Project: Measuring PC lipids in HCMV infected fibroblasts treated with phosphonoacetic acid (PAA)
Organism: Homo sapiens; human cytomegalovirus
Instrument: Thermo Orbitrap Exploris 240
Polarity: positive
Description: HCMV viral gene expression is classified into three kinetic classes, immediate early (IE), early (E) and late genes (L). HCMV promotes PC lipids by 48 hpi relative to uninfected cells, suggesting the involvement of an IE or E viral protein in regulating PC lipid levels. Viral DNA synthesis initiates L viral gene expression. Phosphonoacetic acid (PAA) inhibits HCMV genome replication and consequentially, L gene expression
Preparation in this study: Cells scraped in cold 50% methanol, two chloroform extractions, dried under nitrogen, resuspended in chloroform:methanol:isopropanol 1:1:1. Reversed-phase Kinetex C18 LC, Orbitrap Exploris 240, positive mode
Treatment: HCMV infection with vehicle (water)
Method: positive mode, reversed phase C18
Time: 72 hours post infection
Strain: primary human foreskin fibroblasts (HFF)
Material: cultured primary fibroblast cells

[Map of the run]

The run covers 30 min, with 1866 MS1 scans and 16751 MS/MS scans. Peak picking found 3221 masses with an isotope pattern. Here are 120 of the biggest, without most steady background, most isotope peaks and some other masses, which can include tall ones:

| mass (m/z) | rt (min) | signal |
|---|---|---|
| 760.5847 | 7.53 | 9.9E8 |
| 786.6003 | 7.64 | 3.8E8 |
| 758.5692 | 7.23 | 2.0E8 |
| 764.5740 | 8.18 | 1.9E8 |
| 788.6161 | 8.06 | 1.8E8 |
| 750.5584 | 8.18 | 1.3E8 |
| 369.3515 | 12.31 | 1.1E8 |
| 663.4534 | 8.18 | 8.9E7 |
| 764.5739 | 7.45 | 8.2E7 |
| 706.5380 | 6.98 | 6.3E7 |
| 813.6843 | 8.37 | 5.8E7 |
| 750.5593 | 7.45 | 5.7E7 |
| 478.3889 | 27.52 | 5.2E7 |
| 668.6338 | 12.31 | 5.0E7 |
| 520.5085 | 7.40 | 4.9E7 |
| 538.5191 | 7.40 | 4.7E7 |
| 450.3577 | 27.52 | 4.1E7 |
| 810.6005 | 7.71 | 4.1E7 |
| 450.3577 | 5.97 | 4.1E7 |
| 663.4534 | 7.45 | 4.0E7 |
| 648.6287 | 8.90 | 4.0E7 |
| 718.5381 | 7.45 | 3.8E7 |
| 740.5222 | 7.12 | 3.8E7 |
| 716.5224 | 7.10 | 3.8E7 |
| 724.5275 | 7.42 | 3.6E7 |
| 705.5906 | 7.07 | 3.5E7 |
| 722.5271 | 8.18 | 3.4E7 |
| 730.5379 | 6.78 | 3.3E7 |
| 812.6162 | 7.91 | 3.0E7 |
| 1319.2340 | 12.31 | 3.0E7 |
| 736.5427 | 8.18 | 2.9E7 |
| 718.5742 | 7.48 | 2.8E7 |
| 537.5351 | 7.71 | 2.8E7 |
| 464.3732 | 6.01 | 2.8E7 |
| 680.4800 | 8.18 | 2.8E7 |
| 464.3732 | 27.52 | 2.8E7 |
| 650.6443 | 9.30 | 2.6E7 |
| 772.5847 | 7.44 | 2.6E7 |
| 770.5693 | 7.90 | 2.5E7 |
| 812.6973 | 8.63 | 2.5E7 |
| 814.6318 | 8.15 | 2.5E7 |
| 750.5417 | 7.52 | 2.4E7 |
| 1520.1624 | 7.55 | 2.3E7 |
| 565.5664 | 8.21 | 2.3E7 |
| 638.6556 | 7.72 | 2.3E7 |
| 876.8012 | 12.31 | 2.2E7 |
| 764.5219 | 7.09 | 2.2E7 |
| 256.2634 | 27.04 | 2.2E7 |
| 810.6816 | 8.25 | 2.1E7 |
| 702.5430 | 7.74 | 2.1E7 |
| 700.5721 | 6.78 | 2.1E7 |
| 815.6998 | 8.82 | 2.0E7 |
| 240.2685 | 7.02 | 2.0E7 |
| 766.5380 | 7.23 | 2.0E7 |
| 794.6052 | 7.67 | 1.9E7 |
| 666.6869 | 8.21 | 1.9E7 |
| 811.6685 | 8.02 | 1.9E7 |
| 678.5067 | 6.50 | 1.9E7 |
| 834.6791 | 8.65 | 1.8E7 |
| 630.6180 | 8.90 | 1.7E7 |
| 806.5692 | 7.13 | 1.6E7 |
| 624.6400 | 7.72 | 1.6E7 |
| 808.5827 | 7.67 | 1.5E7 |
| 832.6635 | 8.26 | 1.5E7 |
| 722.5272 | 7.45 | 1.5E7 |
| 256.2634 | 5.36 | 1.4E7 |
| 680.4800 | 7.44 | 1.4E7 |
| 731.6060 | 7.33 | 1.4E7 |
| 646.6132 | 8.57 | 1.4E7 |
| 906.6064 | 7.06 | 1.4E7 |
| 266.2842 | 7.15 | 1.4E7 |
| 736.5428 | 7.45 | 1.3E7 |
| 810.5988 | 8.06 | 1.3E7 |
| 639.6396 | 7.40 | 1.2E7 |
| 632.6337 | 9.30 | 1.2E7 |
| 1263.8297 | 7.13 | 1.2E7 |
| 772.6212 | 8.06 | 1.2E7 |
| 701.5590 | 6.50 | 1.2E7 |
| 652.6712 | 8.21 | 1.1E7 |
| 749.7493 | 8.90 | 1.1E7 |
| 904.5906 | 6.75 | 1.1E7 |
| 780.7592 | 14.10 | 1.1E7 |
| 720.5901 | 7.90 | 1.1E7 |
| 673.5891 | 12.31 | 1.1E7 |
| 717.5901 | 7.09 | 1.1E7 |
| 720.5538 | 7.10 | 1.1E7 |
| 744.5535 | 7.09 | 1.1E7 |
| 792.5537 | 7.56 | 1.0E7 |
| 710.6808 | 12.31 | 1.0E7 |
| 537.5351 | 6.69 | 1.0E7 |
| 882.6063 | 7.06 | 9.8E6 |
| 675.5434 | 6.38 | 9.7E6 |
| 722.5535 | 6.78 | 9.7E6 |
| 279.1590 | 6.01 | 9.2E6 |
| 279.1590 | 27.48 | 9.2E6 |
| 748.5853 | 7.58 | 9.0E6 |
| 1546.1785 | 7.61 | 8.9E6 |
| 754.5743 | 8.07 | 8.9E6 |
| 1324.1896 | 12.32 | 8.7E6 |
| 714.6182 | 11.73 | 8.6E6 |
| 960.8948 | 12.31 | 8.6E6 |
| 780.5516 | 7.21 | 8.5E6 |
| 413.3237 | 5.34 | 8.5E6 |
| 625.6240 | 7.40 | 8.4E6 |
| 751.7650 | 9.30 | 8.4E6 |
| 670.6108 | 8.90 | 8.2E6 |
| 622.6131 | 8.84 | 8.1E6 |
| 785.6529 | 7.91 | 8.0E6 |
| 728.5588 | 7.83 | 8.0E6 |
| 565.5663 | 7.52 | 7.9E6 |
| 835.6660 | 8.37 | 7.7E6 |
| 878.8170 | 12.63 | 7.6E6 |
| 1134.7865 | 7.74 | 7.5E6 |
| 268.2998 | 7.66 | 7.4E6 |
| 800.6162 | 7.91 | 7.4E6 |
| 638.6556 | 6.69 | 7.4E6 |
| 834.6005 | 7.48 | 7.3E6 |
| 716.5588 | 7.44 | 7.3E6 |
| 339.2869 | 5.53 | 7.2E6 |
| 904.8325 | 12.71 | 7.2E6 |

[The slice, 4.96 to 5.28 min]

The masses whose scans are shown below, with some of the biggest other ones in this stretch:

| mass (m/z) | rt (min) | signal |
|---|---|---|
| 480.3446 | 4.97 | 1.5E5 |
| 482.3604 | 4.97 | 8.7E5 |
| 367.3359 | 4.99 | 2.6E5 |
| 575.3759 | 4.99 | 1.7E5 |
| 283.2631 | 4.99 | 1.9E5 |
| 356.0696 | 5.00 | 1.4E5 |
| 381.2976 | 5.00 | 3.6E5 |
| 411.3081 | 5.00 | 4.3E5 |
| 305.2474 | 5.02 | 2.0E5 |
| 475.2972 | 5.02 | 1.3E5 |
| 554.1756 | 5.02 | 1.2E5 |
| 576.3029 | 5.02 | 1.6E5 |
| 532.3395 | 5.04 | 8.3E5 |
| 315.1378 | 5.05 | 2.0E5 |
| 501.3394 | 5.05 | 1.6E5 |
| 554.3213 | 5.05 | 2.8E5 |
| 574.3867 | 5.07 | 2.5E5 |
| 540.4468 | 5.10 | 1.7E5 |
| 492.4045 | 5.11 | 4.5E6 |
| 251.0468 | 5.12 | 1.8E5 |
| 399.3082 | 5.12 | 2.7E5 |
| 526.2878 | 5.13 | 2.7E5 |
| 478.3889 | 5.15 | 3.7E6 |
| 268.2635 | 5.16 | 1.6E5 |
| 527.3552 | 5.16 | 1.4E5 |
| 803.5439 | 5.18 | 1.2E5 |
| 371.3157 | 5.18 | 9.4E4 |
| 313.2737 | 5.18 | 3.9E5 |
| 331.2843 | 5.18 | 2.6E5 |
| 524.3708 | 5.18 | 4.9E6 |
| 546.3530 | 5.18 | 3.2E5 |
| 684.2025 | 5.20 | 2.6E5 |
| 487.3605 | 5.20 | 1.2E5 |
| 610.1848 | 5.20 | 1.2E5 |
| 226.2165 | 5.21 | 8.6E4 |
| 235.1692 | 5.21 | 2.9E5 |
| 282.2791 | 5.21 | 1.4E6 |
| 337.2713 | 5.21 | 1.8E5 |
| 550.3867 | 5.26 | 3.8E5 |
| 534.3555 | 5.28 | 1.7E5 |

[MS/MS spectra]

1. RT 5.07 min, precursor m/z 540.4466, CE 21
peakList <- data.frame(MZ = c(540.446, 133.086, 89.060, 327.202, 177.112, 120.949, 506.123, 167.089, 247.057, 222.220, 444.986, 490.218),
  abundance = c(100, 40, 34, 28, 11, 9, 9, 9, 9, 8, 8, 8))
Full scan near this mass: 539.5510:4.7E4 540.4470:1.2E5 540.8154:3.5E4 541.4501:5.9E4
Tentatively CCCCCCCCCCCCCCOCCOCCOCCOCCOCCOCCOCCO or a related isomer (C28H58O8, [M+NH4]+).

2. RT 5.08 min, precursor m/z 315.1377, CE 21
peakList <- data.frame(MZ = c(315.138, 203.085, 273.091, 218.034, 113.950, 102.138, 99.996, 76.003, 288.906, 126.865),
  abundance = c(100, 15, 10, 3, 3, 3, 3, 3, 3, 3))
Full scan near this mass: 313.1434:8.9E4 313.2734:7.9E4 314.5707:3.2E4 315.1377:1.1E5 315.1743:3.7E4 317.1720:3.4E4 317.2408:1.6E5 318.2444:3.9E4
Best ion formula, uncertain: C22H19O2+. A better scan would help confirm this.
Annotated peaks:
- 203.085 = C16H11+ loss of C6H8O2
- 273.091 = C19H13O2+ loss of C3H6
- 315.138 = C22H19O2+ (precursor)

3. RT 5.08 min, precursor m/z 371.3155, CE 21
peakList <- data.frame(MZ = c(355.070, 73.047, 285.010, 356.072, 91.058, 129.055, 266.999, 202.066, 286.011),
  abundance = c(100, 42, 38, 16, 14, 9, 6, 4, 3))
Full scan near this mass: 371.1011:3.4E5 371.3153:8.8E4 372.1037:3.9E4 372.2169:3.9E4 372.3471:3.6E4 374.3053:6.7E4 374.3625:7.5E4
Reads as siloxane background ion. The spectrum may be mixed.

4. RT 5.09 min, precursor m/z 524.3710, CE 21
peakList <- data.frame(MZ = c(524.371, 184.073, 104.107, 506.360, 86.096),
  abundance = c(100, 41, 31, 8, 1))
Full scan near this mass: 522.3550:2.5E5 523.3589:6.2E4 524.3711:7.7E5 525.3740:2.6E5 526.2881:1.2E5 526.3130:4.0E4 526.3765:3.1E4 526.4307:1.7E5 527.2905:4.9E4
lysophosphatidylcholine; LPC 18:0; C26H54NO7P; [M+H]+.
Annotated peaks:
- 104.107 = C5H14NO+
- 184.073 = C5H15NO4P+
- 506.360 = C26H53NO6P+ loss of H2O
- 524.371 = C26H55NO7P+ (precursor)

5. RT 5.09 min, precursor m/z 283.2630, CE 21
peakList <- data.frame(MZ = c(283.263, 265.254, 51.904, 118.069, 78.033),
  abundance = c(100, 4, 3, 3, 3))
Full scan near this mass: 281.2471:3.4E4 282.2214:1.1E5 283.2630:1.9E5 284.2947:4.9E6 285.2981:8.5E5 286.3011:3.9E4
C18H35O2+; most likely C18H34O2 as [M+H]+. No structure assigned.

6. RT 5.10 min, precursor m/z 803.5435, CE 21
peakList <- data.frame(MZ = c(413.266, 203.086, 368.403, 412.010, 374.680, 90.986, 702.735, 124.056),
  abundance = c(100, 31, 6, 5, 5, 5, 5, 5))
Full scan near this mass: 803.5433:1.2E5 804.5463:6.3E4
Best ion formula, uncertain: C48H76NaO8+. Class: Steroids and steroid derivatives.
Annotated peaks:
- 203.086 = C16H11+
- 413.266 = C24H38NaO4+

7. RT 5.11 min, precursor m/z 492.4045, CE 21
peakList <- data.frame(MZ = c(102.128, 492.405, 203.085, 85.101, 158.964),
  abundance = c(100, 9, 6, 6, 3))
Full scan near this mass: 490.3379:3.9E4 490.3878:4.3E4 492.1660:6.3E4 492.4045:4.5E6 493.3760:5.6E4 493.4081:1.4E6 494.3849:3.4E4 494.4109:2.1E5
[M+H]+ of C30H53NO4; best candidate, uncertain: CCCCCCNC(=O)CCC(C)C1CCC2C3C(O)CC4CC(O)CCC4(C)C3CC(O)C12C.
Possible structures for C30H53NO4 [M+H]+ (probability):
- CCCCCCNC(=O)CCC(C)C1CCC2C3C(O)CC4CC(O)CCC4(C)C3CC(O)C12C, p=0.51
- CCCCCCNC(=O)CCC(C)C1CCC2C3C(O)C(O)C4CC(O)CCC4(C)C3CCC12C (in silico), p=0.04
- something else, p=0.45
Annotated peaks:
- 85.101 = C6H13+
- 102.128 = C6H16N+
- 492.405 = C30H54NO4+ (precursor)

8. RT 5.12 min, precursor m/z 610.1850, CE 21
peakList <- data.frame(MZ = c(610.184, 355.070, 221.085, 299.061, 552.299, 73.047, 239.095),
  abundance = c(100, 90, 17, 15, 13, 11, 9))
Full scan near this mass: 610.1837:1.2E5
Reads as siloxane background ion.

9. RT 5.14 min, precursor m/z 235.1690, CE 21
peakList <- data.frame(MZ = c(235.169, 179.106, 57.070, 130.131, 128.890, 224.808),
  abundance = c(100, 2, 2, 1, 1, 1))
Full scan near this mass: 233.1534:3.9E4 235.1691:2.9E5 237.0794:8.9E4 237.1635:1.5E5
Tentatively 3,5-Ditert-butyl-4-hydroxybenzaldehyde, CC(C)(C)c1cc(C=O)cc(C(C)(C)C)c1O or a related isomer (C15H22O2, [M+H]+).
Possible structures for C15H22O2 [M+H]+ (probability):
- 3,5-Ditert-butyl-4-hydroxybenzaldehyde, CC(C)(C)c1cc(C=O)cc(C(C)(C)C)c1O, p=0.18
- 3,5-Di-tert-butylsalicylaldehyde, CC(C)(C)c1cc(C=O)c(O)c(C(C)(C)C)c1, p=0.12
- something else, p=0.70
Annotated peaks:
- 57.070 = C4H9+ loss of C11H14O2
- 179.106 = C11H15O2+ loss of C4H8
- 235.169 = C15H23O2+ (precursor)

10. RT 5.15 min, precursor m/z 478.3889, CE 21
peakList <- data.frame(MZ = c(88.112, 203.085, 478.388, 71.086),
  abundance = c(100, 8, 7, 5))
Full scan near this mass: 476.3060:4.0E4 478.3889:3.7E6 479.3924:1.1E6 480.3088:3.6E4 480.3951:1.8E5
Best ion formula, uncertain: C29H52NO4+.
Annotated peaks:
- 71.086 = C5H11+
- 88.112 = C5H14N+
- 478.388 = C29H52NO4+ (precursor)

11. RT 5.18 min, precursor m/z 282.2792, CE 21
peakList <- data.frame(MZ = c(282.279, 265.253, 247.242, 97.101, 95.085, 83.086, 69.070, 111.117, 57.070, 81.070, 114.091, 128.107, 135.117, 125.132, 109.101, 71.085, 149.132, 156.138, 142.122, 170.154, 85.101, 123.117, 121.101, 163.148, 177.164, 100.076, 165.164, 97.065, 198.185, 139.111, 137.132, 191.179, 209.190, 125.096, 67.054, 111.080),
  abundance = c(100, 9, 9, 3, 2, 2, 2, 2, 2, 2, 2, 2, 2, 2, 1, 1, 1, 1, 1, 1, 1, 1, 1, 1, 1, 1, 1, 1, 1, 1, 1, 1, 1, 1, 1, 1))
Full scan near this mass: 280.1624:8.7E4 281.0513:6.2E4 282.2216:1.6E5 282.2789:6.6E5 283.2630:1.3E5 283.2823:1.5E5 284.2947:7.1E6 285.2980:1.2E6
Composition C18H36NO+; not identified further. Class: Fatty Acyls.
Annotated peaks:
- 57.070 = C4H9+
- 67.054 = C5H7+
- 69.070 = C5H9+
- 71.085 = C5H11+
- 81.070 = C6H9+
- 83.086 = C6H11+ loss of C12H25NO
- 85.101 = C6H13+ loss of C12H23NO
- 95.085 = C7H11+ loss of C11H25NO
- 97.065 = C6H9O+ loss of C12H27N
- 97.101 = C7H13+ loss of C11H23NO
- 100.076 = C5H10NO+ loss of C13H26
- 109.101 = C8H13+ loss of C10H23NO
- 111.080 = C7H11O+ loss of C11H25N
- 111.117 = C8H15+ loss of C10H21NO
- 114.091 = C6H12NO+ loss of C12H24
- 121.101 = C9H13+
- 123.117 = C9H15+ loss of C9H21NO
- 125.096 = C8H13O+ loss of C10H23N
- 125.132 = C9H17+ loss of C9H19NO
- 128.107 = C7H14NO+ loss of C11H22
- 135.117 = C10H15+
- 137.132 = C10H17+ loss of C8H19NO
- 139.111 = C9H15O+ loss of C9H21N
- 142.122 = C8H16NO+ loss of C10H20
- 149.132 = C11H17+
- 156.138 = C9H18NO+ loss of C9H18
- 165.164 = C12H21+ loss of C6H15NO
- 170.154 = C10H20NO+ loss of C8H16
- 198.185 = C12H24NO+ loss of C6H12
- 209.190 = C14H25O+ loss of C4H11N
- 247.242 = C18H31+ loss of H2O + NH3
- 265.253 = C18H33O+ loss of NH3
- 282.279 = C18H36NO+ (precursor)

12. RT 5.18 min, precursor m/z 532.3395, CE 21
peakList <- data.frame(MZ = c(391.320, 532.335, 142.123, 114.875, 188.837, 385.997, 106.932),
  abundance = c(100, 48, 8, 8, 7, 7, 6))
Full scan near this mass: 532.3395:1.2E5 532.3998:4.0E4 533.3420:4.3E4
[M+H]+ of LPE 22:3, C27H50NO7P (rule-based lipid annotation).
Annotated peaks:
- 142.123 = C8H16NO+
- 391.320 = C25H43O3+ loss of C2H8NO4P
- 532.335 = C27H51NO7P+ (precursor)

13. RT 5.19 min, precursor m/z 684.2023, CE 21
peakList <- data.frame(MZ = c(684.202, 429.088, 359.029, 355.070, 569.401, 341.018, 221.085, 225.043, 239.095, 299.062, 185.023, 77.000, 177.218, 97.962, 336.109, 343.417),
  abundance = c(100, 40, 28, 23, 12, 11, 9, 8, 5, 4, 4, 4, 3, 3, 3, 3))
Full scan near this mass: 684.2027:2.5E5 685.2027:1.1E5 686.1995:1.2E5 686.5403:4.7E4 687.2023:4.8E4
Reads as siloxane background ion.

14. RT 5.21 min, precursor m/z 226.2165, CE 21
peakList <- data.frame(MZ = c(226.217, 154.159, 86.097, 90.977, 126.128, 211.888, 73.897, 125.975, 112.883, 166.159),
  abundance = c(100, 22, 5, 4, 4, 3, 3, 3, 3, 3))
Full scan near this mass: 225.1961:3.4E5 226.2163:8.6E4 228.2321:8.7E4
Composition C14H28NO+; not identified further.
Annotated peaks:
- 86.097 = C5H12N+ loss of C9H16O
- 126.128 = C8H16N+ loss of C6H12O
- 154.159 = C10H20N+ loss of C4H8O
- 166.159 = C11H20N+ loss of C3H8O
- 226.217 = C14H28NO+ (precursor)

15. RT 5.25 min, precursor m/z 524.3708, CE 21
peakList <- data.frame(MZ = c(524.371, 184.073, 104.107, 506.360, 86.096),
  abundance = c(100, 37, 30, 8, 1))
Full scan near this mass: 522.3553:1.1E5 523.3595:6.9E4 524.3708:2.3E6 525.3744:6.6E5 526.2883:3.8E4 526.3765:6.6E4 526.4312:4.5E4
Fragments are those of a lysophosphatidylcholine. Mass fits LPC 18:0, C26H54NO7P, as [M+H]+.
Annotated peaks:
- 104.107 = C5H14NO+
- 184.073 = C5H15NO4P+
- 506.360 = C26H53NO6P+ loss of H2O
- 524.371 = C26H55NO7P+ (precursor)

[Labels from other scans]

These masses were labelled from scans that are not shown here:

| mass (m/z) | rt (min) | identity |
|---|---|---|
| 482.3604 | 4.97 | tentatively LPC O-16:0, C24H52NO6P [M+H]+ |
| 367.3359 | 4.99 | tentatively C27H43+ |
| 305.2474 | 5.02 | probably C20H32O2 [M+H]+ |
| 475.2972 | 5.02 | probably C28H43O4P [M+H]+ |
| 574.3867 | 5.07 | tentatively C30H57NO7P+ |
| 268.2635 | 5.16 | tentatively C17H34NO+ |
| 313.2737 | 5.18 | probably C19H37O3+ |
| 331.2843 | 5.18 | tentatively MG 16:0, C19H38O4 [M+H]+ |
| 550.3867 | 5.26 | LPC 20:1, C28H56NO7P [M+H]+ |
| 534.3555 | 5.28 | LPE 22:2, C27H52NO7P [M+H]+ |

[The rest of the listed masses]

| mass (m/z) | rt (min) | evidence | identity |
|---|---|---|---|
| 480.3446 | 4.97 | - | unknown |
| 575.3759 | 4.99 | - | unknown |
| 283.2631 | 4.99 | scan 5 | probably C18H34O2 [M+H]+ |
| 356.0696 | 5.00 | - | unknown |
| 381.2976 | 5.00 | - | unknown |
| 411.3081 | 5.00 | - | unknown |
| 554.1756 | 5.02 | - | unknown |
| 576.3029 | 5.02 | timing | probably [M+2Na-H]+ of the molecule that gives 532.3395 (LPE 22:3) |
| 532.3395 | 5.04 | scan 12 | LPE 22:3, C27H50NO7P [M+H]+ |
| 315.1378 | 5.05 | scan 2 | tentatively C22H19O2+ |
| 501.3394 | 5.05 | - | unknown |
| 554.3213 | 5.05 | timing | probably [M+Na]+ of the molecule that gives 532.3395 (LPE 22:3) |
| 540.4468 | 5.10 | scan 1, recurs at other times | tentatively CCCCCCCCCCCCCCOCCOCCOCCOCCOCCOCCOCCO or an isomer, C28H58O8 [M+NH4]+, usually a lab contaminant (perhaps background, or a peak's tail) |
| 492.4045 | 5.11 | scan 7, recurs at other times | tentatively CCCCCCNC(=O)CCC(C)C1CCC2C3C(O)CC4CC(O)CCC4(C)C3CC(O)C12C, C30H53NO4 [M+H]+ (perhaps background, or a peak's tail) |
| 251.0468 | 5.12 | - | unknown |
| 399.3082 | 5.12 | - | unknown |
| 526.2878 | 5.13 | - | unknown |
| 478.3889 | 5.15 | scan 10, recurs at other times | tentatively C29H52NO4+ (perhaps background, or a peak's tail) |
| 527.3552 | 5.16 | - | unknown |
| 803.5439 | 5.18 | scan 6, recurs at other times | tentatively C48H76NaO8+ (perhaps background, or a peak's tail) |
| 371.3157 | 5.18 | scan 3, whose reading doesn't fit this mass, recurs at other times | unknown (perhaps background, or a peak's tail) |
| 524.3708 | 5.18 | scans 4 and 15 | LPC 18:0, C26H54NO7P [M+H]+ |
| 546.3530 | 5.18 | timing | probably [M+Na]+ of the molecule that gives 524.3708 (LPC 18:0) |
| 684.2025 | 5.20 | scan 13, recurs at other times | probably a siloxane background ion (perhaps background, or a peak's tail) |
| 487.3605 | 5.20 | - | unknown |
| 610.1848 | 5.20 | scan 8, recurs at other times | probably a siloxane background ion (perhaps background, or a peak's tail) |
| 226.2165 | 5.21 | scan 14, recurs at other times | C14H28NO+ (perhaps background, or a peak's tail) |
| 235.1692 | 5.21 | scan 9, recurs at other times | tentatively 3,5-Ditert-butyl-4-hydroxybenzaldehyde or an isomer, C15H22O2 [M+H]+, usually a lab contaminant (perhaps background, or a peak's tail) |
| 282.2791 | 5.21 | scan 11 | C18H36NO+ |
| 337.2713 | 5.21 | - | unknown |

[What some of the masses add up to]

- At 5.04 min, 3 masses probably come from one molecule, LPE 22:3 (C27H50NO7P): 532.3395 [M+H]+, 554.3213 [M+Na]+ and 576.3029 [M+2Na-H]+.
- At 5.18 min, 2 masses probably come from one molecule, LPC 18:0 (C26H54NO7P): 524.3708 [M+H]+ and 546.3530 [M+Na]+.